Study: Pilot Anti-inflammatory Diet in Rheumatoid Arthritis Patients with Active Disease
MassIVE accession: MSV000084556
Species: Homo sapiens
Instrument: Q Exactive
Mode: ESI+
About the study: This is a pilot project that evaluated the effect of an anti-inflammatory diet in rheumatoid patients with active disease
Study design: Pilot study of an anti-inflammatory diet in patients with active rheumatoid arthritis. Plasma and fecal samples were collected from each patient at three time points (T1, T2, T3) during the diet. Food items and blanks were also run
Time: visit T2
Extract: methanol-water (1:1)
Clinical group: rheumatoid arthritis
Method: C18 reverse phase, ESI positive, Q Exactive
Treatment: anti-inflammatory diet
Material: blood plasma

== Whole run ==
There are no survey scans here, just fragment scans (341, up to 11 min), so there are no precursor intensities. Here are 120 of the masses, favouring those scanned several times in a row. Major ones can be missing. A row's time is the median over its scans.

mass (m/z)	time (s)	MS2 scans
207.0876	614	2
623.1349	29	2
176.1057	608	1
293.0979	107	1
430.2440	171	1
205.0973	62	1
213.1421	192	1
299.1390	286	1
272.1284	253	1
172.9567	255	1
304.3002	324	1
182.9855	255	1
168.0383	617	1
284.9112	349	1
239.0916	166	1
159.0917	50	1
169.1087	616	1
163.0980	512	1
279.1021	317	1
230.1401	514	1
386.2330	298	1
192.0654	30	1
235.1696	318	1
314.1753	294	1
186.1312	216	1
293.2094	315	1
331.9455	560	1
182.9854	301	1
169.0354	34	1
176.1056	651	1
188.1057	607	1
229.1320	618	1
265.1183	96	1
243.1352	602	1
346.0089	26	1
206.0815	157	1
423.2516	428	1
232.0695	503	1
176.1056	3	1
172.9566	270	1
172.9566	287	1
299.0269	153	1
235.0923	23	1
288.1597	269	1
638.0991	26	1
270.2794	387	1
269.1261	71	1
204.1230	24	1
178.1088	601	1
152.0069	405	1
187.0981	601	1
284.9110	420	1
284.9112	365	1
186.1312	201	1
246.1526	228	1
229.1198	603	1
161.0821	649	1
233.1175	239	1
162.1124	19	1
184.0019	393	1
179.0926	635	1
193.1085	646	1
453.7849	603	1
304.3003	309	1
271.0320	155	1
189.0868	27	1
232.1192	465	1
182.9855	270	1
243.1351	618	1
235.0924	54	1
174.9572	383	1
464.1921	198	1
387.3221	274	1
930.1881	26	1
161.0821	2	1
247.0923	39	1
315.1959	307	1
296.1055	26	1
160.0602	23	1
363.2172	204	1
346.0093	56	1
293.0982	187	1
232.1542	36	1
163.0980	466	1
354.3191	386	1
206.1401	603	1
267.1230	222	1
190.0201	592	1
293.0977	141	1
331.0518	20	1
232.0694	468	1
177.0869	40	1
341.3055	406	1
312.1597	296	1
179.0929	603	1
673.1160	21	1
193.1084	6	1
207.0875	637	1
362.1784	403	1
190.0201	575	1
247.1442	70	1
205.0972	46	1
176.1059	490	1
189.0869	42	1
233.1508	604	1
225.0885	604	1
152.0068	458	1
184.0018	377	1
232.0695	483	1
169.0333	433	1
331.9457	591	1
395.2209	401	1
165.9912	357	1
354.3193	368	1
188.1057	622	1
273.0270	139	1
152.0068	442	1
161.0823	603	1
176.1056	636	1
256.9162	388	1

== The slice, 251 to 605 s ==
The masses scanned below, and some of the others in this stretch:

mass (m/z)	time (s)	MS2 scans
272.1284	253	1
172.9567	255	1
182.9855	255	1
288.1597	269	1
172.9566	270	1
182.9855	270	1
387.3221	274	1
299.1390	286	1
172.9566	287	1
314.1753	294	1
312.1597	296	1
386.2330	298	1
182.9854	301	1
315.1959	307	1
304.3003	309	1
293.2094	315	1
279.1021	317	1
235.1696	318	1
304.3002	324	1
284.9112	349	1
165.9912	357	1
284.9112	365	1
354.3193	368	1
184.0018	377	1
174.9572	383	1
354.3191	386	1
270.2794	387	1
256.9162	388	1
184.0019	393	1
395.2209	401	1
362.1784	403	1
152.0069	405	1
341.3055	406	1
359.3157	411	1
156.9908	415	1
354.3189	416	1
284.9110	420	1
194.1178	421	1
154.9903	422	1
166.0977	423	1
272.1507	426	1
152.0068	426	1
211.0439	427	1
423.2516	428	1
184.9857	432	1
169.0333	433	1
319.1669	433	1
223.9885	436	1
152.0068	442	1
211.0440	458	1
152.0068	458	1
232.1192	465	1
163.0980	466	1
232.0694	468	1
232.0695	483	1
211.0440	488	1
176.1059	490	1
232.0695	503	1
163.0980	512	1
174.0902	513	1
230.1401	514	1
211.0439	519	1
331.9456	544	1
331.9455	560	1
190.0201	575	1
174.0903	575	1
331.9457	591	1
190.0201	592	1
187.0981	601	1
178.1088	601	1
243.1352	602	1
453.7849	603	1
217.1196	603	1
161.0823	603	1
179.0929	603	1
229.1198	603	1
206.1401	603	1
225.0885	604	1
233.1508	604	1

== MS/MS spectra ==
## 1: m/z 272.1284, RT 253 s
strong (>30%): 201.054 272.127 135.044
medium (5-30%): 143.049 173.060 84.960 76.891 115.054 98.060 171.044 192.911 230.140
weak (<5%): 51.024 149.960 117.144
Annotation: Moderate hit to Piperyline, O=C(C=CC=Cc1ccc2c(c1)OCO2)N1CCCC1; C16H17NO3 as [M+H]+. The formula is firmer than the structure.

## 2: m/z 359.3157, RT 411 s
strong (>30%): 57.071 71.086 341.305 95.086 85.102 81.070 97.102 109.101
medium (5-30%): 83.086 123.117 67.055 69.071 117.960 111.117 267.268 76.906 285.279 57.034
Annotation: Precursor loses H2O to 341.305. Probably MG 18:0, C21H42O4, as [M+H]+.

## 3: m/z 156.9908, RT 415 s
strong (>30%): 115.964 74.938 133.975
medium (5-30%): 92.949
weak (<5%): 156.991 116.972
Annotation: Reads as inorganic or metal-containing ion.

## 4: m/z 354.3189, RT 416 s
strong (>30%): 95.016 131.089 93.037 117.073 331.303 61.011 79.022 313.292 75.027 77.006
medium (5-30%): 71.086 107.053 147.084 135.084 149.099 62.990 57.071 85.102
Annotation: Low-mass fragments fit 85.102 C6H13+. No confident formula. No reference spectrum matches.

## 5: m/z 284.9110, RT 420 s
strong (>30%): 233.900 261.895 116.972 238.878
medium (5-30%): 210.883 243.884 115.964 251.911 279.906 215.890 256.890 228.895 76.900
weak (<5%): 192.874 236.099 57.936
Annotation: Reads as inorganic or metal-containing ion.

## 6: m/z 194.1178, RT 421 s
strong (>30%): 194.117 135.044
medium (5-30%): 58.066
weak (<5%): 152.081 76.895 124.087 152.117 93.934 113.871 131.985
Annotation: Precursor loses C3H9N to 135.044. Likely formula C11H15NO2 ([M+H]+, ion C11H16NO2+). This scan alone may not settle the call.
Chance of each structure for C11H15NO2 [M+H]+:
1,3-Benzodioxolylbutanamine, CCC(N)Cc1ccc2c(c1)OCO2, p=0.09
CNC(C)Cc1cccc(C(=O)O)c1 (in silico), p=0.05
other, p=0.86

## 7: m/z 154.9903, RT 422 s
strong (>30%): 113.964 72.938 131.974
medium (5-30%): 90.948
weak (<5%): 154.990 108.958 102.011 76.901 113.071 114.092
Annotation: Reads as inorganic or metal-containing ion.

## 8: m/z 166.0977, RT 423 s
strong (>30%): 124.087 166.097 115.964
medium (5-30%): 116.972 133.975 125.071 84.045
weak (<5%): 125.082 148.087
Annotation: Precursor loses C2H2O to 124.087. Likely formula C8H11N3O ([M+H]+, ion C8H12N3O+). This scan alone may not settle the call.

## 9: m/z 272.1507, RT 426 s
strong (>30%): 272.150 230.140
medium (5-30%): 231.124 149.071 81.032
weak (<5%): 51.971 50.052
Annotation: Precursor loses C2H2O to 230.140. No confident formula. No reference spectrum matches.

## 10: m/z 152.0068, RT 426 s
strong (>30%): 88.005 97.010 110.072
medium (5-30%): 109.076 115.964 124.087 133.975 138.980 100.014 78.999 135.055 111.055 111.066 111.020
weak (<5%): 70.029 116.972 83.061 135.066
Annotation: Best ion formula, uncertain: C3H3N3NaO3+. This ion alone may not settle the call. Some main peaks are unassigned, so the spectrum may be mixed.

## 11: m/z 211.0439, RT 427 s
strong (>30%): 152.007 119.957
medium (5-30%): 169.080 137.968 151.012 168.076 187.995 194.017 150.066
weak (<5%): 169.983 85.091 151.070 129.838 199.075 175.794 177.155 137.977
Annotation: Tentative formulas, best first: C6H16BrN2O+, score 0.13. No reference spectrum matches.

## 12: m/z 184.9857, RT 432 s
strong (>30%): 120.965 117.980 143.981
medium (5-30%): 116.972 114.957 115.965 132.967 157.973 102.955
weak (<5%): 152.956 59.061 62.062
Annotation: Reads as inorganic or metal-containing ion.

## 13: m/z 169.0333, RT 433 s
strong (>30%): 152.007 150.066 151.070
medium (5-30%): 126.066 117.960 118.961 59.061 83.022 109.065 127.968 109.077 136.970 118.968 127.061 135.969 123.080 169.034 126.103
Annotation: Precursor loses NH3 to 152.007. Likely Triuret, NC(=O)NC(=O)NC(N)=O (C3H6N4O3, [M+Na]+). Some main peaks are unassigned, so the spectrum may be mixed.

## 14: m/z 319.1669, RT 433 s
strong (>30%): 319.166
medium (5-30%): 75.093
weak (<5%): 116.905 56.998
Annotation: Best ion formula, uncertain: C20H24NaO2+.

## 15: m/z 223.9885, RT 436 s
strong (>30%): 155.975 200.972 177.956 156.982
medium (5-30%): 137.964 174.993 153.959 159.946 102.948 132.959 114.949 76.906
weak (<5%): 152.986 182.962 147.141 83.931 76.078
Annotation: Reads as inorganic or metal-containing ion.

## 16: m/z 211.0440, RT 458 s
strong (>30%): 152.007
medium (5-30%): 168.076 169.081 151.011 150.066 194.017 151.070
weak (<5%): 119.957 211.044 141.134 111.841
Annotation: Tentative formulas, best first: C5H8N4NaO4+, score 0.12. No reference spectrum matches.

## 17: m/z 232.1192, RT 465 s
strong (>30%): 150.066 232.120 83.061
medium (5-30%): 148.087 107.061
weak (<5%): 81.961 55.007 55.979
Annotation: Best ion formula, uncertain: C11H14N5O+. This spectrum alone may not be enough to confirm it.

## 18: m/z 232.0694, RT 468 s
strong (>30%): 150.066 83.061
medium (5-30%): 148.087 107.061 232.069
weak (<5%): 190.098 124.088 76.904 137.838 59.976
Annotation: Low-mass fragments fit 148.087 C8H10N3+, 107.061 C6H7N2+, 83.061 C4H7N2+. Tentative formulas, best first: C9H11N3NaO3+, score 0.14. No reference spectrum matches.

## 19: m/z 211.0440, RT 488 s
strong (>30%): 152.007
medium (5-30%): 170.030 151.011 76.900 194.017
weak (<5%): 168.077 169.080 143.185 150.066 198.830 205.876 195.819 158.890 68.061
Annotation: Tentative formulas, best first: C5H8N4NaO4+, score 0.17. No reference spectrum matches.

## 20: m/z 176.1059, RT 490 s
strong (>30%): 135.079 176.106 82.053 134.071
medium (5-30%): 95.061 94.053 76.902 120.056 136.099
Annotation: Low-mass fragments fit 134.071 C7H8N3+, 120.056 C6H6N3+. No confident formula. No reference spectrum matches.

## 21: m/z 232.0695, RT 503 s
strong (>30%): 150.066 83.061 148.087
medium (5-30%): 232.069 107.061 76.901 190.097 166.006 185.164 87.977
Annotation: Low-mass fragments fit 148.087 C8H10N3+, 107.061 C6H7N2+. No confident formula. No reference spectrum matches.

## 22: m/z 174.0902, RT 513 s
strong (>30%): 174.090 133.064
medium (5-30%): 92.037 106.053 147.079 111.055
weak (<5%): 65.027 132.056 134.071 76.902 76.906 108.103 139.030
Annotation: Precursor loses HCN to 147.079. Low-mass fragments fit 134.071 C7H8N3+, 132.056 C7H6N3+. No confident formula. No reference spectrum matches.

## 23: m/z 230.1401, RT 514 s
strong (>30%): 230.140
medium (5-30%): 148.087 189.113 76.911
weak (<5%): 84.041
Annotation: Best ion formula, uncertain: C12H16N5+.

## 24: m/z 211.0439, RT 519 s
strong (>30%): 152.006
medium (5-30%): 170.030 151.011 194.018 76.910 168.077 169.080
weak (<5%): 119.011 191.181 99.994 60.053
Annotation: Precursor loses NH3 to 194.018. Tentative formulas, best first: C5H8N4NaO4+, score 0.24. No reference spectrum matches.

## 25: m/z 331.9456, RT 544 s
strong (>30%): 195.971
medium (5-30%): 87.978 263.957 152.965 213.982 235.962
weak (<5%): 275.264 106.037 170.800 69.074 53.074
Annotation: Reads as inorganic or metal-containing ion.

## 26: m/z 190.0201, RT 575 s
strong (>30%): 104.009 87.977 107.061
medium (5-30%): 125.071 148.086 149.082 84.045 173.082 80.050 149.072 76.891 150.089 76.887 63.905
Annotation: No confident formula. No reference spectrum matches.

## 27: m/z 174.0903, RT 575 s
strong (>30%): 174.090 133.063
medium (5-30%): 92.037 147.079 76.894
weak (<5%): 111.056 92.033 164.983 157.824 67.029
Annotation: Precursor loses HCN to 147.079. No confident formula. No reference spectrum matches.

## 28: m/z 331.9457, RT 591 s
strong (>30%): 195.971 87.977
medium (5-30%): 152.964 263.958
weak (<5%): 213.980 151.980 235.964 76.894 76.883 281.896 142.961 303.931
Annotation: Reads as inorganic or metal-containing ion.

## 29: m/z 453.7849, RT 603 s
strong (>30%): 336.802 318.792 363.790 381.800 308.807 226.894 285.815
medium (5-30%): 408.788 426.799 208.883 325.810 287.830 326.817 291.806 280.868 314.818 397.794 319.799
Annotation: Reads as inorganic or metal-containing ion.

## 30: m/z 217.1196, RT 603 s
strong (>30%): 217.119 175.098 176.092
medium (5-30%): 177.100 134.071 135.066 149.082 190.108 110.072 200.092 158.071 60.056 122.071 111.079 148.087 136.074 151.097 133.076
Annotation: Precursor loses NH3 to 200.092, HCN to 190.108. Best ion formula, uncertain: C10H13N6+.

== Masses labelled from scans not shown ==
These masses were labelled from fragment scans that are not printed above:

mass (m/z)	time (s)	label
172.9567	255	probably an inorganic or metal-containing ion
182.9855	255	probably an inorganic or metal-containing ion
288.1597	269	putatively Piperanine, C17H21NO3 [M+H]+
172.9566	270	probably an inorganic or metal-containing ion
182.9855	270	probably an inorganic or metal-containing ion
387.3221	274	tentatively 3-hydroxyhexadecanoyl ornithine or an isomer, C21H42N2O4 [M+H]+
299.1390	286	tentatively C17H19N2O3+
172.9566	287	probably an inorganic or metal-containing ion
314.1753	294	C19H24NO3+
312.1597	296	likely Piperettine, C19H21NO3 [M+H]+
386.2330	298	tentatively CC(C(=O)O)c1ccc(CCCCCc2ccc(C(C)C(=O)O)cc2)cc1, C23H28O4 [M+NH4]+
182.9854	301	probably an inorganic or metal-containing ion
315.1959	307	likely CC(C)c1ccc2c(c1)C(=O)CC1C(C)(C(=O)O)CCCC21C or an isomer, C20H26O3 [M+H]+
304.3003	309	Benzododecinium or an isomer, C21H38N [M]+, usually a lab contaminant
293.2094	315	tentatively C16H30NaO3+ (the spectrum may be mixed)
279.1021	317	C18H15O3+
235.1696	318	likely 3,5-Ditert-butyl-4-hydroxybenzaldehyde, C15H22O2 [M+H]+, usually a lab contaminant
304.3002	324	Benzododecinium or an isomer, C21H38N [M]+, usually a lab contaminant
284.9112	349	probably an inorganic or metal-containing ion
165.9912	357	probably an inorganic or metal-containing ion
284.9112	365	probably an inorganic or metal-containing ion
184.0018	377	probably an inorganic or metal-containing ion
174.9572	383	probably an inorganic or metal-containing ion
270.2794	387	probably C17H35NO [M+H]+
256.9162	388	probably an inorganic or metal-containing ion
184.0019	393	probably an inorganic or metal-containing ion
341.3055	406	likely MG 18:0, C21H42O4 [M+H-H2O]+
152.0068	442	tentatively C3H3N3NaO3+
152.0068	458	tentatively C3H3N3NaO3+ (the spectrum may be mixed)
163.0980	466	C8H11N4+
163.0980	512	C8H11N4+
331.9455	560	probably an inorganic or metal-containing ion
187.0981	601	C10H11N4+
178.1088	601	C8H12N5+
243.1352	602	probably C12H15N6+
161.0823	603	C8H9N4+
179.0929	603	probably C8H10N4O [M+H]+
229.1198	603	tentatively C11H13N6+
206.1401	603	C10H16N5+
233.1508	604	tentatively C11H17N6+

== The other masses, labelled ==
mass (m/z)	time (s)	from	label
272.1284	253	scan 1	tentatively Piperyline or an isomer, C16H17NO3 [M+H]+
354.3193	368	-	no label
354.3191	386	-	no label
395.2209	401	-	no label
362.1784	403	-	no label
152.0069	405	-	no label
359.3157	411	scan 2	likely MG 18:0, C21H42O4 [M+H]+
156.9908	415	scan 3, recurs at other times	probably an inorganic or metal-containing ion (perhaps background, or a peak's tail)
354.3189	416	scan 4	no label
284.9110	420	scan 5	probably an inorganic or metal-containing ion
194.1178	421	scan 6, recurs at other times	probably C11H15NO2 [M+H]+ (perhaps background, or a peak's tail)
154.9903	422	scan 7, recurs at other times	probably an inorganic or metal-containing ion (perhaps background, or a peak's tail)
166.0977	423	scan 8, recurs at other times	probably C8H11N3O [M+H]+ (perhaps background, or a peak's tail)
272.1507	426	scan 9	no label
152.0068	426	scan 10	tentatively C3H3N3NaO3+ (the spectrum may be mixed)
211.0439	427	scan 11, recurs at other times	no label (perhaps background, or a peak's tail)
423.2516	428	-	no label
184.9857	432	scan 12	probably an inorganic or metal-containing ion
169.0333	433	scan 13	likely Triuret, C3H6N4O3 [M+Na]+ (the spectrum may be mixed)
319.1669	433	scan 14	tentatively C20H24NaO2+
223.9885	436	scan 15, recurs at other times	probably an inorganic or metal-containing ion (perhaps background, or a peak's tail)
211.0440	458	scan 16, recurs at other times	no label (perhaps background, or a peak's tail)
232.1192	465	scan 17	tentatively C11H14N5O+
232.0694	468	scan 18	no label
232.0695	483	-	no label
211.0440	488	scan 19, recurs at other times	no label (perhaps background, or a peak's tail)
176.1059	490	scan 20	no label
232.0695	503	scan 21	no label
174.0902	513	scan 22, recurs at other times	no label (perhaps background, or a peak's tail)
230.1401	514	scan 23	tentatively C12H16N5+
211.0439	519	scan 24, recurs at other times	no label (perhaps background, or a peak's tail)
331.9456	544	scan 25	probably an inorganic or metal-containing ion
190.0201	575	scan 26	no label
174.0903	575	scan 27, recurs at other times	no label (perhaps background, or a peak's tail)
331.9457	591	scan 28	probably an inorganic or metal-containing ion
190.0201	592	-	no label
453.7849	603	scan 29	probably an inorganic or metal-containing ion
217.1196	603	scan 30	tentatively C10H13N6+
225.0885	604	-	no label